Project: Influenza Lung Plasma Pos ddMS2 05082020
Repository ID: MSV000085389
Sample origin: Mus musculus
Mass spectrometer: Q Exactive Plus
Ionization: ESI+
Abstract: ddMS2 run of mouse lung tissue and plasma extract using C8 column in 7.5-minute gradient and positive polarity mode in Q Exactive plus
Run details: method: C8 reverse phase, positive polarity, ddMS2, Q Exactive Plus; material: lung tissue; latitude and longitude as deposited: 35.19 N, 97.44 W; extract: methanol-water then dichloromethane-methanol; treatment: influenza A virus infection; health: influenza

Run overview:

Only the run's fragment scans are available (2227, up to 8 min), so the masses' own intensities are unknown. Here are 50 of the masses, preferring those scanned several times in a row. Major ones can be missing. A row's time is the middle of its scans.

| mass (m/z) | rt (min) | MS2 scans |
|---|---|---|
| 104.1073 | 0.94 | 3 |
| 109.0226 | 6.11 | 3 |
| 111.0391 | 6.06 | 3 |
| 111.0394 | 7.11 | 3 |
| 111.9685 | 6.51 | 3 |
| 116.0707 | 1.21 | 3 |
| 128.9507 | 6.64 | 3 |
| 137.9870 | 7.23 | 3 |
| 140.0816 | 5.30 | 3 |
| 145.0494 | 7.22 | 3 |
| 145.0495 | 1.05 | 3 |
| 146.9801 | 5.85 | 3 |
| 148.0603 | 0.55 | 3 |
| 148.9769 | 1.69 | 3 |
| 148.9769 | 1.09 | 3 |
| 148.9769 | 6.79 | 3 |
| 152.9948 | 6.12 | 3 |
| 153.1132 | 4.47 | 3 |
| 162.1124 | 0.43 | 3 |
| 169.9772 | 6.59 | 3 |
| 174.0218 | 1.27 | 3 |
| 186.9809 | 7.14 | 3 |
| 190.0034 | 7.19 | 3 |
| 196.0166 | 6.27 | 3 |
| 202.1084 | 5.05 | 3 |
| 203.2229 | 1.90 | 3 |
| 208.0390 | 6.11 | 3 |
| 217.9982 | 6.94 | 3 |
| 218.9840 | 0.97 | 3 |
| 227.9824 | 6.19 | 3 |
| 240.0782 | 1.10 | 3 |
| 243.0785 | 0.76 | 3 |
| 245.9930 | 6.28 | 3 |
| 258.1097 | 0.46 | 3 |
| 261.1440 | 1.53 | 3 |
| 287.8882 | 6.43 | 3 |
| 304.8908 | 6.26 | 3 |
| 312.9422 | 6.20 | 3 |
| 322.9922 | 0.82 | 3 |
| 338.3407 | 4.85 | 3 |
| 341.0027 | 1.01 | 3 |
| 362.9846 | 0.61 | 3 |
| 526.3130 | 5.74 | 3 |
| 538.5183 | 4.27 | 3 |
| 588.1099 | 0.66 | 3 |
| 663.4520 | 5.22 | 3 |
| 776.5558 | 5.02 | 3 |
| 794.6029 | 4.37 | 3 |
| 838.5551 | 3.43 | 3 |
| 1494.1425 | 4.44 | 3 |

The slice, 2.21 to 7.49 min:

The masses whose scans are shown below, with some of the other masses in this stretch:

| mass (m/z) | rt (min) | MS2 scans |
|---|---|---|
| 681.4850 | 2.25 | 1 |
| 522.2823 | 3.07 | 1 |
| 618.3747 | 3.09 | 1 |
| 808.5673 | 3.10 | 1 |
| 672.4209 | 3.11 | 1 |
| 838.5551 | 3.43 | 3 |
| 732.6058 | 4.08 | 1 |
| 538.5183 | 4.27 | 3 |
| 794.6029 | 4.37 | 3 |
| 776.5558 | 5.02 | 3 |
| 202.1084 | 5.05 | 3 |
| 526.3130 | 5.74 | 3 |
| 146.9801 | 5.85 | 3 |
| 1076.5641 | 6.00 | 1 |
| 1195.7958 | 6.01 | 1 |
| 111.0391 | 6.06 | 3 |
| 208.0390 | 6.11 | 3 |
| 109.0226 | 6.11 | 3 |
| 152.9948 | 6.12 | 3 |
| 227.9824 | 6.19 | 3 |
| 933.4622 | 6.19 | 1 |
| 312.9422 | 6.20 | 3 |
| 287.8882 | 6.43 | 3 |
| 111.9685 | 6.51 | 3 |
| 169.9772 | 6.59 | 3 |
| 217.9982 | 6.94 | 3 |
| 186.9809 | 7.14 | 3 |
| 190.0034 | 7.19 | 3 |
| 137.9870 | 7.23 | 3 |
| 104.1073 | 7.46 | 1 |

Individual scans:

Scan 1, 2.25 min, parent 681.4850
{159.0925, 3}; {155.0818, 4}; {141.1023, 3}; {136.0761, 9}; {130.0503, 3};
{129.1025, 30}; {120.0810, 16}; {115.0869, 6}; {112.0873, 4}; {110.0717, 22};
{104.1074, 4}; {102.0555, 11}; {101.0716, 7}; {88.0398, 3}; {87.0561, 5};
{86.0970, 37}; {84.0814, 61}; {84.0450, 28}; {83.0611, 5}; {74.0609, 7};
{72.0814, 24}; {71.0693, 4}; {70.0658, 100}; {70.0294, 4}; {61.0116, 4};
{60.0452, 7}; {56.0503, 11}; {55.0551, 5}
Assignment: Fragments with one fitting formula: 120.0810 C8H10N+, 115.0869 C5H11N2O+, 110.0717 C5H8N3+, 102.0555 C4H8NO2+, 101.0716 C4H9N2O+, 86.0970 C5H12N+, 84.0814 C5H10N+, 84.0450 C4H6NO+, 74.0609 C3H8NO+, 72.0814 C4H10N+, 70.0658 C4H8N+, 60.0452 C2H6NO+, 56.0503 C3H6N+, 55.0551 C4H7+. Often a marker: 120.0810 (phenylalanine immonium), 110.0717 (histidine immonium), 84.0814 (lysine or pipecolate immonium); isomers are possible. No formula scored well. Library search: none.

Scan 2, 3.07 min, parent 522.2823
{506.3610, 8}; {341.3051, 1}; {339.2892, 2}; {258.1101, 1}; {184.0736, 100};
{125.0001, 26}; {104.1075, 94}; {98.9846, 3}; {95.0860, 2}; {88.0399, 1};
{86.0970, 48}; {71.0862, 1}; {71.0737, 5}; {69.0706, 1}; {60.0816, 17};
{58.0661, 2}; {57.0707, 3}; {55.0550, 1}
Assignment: Tentatively the lipid LPS 18:2 (C24H44NO9P, [M+H]+). A better scan would help confirm this. (p = 0.65).
Assigned peaks: 184.0736 C5H15NO4P+; 125.0001 C2H6O4P+; 104.1075 C5H14NO+; 86.0970 C5H12N+; 60.0816 C3H10N+

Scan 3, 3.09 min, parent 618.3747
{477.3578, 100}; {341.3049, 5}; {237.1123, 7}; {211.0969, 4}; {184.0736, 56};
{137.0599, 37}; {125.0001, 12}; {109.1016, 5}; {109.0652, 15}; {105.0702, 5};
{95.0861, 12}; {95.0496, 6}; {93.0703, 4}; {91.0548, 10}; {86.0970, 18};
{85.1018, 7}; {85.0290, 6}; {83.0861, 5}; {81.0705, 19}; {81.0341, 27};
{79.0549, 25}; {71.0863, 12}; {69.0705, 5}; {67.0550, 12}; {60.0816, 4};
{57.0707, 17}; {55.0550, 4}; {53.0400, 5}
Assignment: Best ion formula, uncertain: C31H57NO9P+. (p = 0.80). Likely class: Glycerophospholipids.
Assigned peaks: 477.3578 C29H49O5+; 341.3049 C21H41O3+; 237.1123 C13H17O4+; 184.0736 C5H15NO4P+; 137.0599 C8H9O2+; 125.0001 C2H6O4P+; 109.1016 C8H13+; 109.0652 C7H9O+; 105.0702 C8H9+; 95.0861 C7H11+; 95.0496 C6H7O+; 93.0703 C7H9+; 91.0548 C7H7+; 86.0970 C5H12N+; 85.1018 C6H13+; 85.0290 C4H5O2+; 83.0861 C6H11+; 81.0705 C6H9+; 81.0341 C5H5O+; 79.0549 C6H7+; 71.0863 C5H11+; 69.0705 C5H9+; 67.0550 C5H7+; 60.0816 C3H10N+; 57.0707 C4H9+; 55.0550 C4H7+

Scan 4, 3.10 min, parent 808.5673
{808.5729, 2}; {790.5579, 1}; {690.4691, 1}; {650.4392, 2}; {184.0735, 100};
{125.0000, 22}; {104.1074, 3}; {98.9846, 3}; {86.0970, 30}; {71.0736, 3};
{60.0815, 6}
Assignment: [M+H]+ of C42H82NO11P; a weak lead is CCCCCCCCCCCCCCCC(=O)OCC(COP(=O)([O-])OCC[N+](C)(C)C)OC(=O)CCCCCCCC1OOC(CCCCCCCC)O1 or something close to it. (p = 0.53). Likely class: Glycerophospholipids.
Assigned peaks: 808.5729 C42H83NO11P+ precursor; 184.0735 C5H15NO4P+; 125.0000 C2H6O4P+; 86.0970 C5H12N+; 60.0815 C3H10N+
Structure candidates for C42H82NO11P [M+H]+, most likely first: 0.33 CCCCCCCCCCCCCCCC(=O)OCC(COP(=O)([O-])OCC[N+](C)(C)C)OC(=O)CCCCCCCC1OOC(CCCCCCCC)O1; 0.67 other

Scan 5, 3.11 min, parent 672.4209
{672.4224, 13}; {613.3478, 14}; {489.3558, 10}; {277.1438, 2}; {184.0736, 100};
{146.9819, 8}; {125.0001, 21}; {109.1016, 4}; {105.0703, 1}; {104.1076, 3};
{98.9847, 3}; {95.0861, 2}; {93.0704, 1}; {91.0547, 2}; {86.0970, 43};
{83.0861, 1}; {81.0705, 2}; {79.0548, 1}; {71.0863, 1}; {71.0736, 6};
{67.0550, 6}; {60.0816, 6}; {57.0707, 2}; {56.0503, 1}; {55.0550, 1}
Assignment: Best ion formula, uncertain: C33H64NNaO9P+. (p = 0.63).
Assigned peaks: 672.4224 C33H64NNaO9P+ precursor; 613.3478 C30H55NaO9P+ loss of C3H9N; 489.3558 C28H50NaO5+; 146.9819 C2H5NaO4P+; 109.1016 C8H13+; 86.0970 C5H12N+; 67.0550 C5H7+; 60.0816 C3H10N+

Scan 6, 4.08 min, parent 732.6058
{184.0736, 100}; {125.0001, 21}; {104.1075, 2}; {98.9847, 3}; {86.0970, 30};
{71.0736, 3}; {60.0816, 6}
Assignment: Best ion formula, uncertain: C41H84N2O6P+. What was isolated is the M+1 isotope of that ion. (p = 0.66)

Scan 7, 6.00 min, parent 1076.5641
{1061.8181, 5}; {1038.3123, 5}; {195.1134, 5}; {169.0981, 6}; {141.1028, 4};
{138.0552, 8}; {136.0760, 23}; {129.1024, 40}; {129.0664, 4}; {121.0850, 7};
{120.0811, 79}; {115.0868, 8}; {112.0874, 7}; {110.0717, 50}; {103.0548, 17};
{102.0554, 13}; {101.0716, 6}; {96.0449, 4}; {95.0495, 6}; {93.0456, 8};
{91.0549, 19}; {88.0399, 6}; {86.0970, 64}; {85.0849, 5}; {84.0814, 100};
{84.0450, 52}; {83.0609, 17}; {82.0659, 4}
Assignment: Fragments with one fitting formula: 169.0981 C8H13N2O2+, 120.0811 C8H10N+, 115.0868 C5H11N2O+, 112.0874 C5H10N3+, 110.0717 C5H8N3+, 103.0548 C8H7+, 102.0554 C4H8NO2+, 101.0716 C4H9N2O+, 95.0495 C6H7O+, 93.0456 C5H5N2+, 91.0549 C7H7+, 88.0399 C3H6NO2+, 86.0970 C5H12N+, 84.0814 C5H10N+, 84.0450 C4H6NO+, 83.0609 C4H7N2+. Often a marker: 120.0811 (phenylalanine immonium), 110.0717 (histidine immonium), 91.0549 (benzyl or tropylium); isomers are possible. No formula scored well. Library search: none.

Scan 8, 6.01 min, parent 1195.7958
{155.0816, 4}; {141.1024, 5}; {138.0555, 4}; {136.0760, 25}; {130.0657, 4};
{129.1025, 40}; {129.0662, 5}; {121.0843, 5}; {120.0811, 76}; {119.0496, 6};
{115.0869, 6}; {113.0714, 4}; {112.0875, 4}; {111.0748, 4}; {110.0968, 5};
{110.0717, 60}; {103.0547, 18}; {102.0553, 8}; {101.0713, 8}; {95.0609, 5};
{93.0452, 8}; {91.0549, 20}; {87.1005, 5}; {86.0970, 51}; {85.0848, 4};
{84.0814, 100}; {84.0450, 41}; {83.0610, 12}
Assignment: Fragments with one fitting formula: 120.0811 C8H10N+, 115.0869 C5H11N2O+, 110.0717 C5H8N3+, 103.0547 C8H7+, 102.0553 C4H8NO2+, 101.0713 C4H9N2O+, 95.0609 C5H7N2+, 93.0452 C5H5N2+, 91.0549 C7H7+, 86.0970 C5H12N+, 84.0814 C5H10N+, 84.0450 C4H6NO+, 83.0610 C4H7N2+. Often a marker: 120.0811 (phenylalanine immonium), 110.0717 (histidine immonium), 91.0549 (benzyl or tropylium); isomers are possible. No formula scored well. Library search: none.

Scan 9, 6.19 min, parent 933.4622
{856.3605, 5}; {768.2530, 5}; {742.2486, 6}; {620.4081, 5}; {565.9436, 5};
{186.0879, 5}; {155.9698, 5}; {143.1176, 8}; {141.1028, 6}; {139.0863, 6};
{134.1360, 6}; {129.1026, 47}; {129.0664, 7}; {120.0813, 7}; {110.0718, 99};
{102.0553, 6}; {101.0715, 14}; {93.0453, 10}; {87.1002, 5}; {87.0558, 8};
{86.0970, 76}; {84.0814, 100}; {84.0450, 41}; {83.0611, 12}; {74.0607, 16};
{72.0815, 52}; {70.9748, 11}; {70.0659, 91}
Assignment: Fragments with one fitting formula: 141.1028 C7H13N2O+, 129.0664 C5H9N2O2+, 120.0813 C8H10N+, 110.0718 C5H8N3+, 102.0553 C4H8NO2+, 101.0715 C4H9N2O+, 93.0453 C5H5N2+, 87.0558 C3H7N2O+, 86.0970 C5H12N+, 84.0814 C5H10N+, 84.0450 C4H6NO+, 83.0611 C4H7N2+, 74.0607 C3H8NO+, 72.0815 C4H10N+, 70.0659 C4H8N+. Often a marker: 110.0718 (histidine immonium), 86.0970 (leucine or isoleucine immonium), 84.0814 (lysine or pipecolate immonium); isomers are possible. No formula scored well. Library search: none.

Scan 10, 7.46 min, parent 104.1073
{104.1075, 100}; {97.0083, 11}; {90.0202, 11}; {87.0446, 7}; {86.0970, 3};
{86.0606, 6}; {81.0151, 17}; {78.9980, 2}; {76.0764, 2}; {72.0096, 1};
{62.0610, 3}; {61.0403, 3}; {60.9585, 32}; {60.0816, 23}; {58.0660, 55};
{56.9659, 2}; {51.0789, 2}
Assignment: Composition C5H14NO+; not identified further.

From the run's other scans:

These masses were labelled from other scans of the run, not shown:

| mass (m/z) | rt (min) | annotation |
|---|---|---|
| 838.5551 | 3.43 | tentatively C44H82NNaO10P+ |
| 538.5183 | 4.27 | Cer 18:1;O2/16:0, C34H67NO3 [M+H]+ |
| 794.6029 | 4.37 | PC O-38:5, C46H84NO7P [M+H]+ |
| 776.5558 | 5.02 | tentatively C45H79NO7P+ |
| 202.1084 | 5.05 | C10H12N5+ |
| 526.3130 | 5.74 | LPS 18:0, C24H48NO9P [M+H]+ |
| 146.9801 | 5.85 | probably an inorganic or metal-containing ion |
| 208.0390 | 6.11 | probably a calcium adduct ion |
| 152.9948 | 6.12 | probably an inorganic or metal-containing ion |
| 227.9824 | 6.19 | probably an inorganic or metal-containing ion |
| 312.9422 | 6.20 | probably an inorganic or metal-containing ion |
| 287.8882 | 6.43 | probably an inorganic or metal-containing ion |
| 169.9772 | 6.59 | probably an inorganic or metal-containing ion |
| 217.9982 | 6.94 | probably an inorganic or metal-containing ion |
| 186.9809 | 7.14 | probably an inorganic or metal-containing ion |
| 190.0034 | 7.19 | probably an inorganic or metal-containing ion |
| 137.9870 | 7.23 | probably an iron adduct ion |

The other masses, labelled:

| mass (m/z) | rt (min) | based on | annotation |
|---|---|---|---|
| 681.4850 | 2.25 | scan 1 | unknown |
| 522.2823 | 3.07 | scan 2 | tentatively LPS 18:2, C24H44NO9P [M+H]+ |
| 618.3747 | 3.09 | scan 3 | tentatively C31H57NO9P+ |
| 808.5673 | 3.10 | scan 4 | tentatively CCCCCCCCCCCCCCCC(=O)OCC(COP(=O)([O-])OCC[N+](C)(C)C)OC(=O)CCCCCCCC1OOC(CCCCCCCC)O1 or an isomer, C42H82NO11P [M+H]+ |
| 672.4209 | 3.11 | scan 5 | tentatively C33H64NNaO9P+ |
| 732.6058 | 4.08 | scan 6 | perhaps an isotope peak of C41H84N2O6P+ |
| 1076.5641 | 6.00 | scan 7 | unknown |
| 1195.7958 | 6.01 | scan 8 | unknown |
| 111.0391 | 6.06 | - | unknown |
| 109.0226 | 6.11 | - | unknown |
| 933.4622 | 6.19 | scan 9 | unknown |
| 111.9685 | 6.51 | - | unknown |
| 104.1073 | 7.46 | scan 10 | probably C5H14NO+ |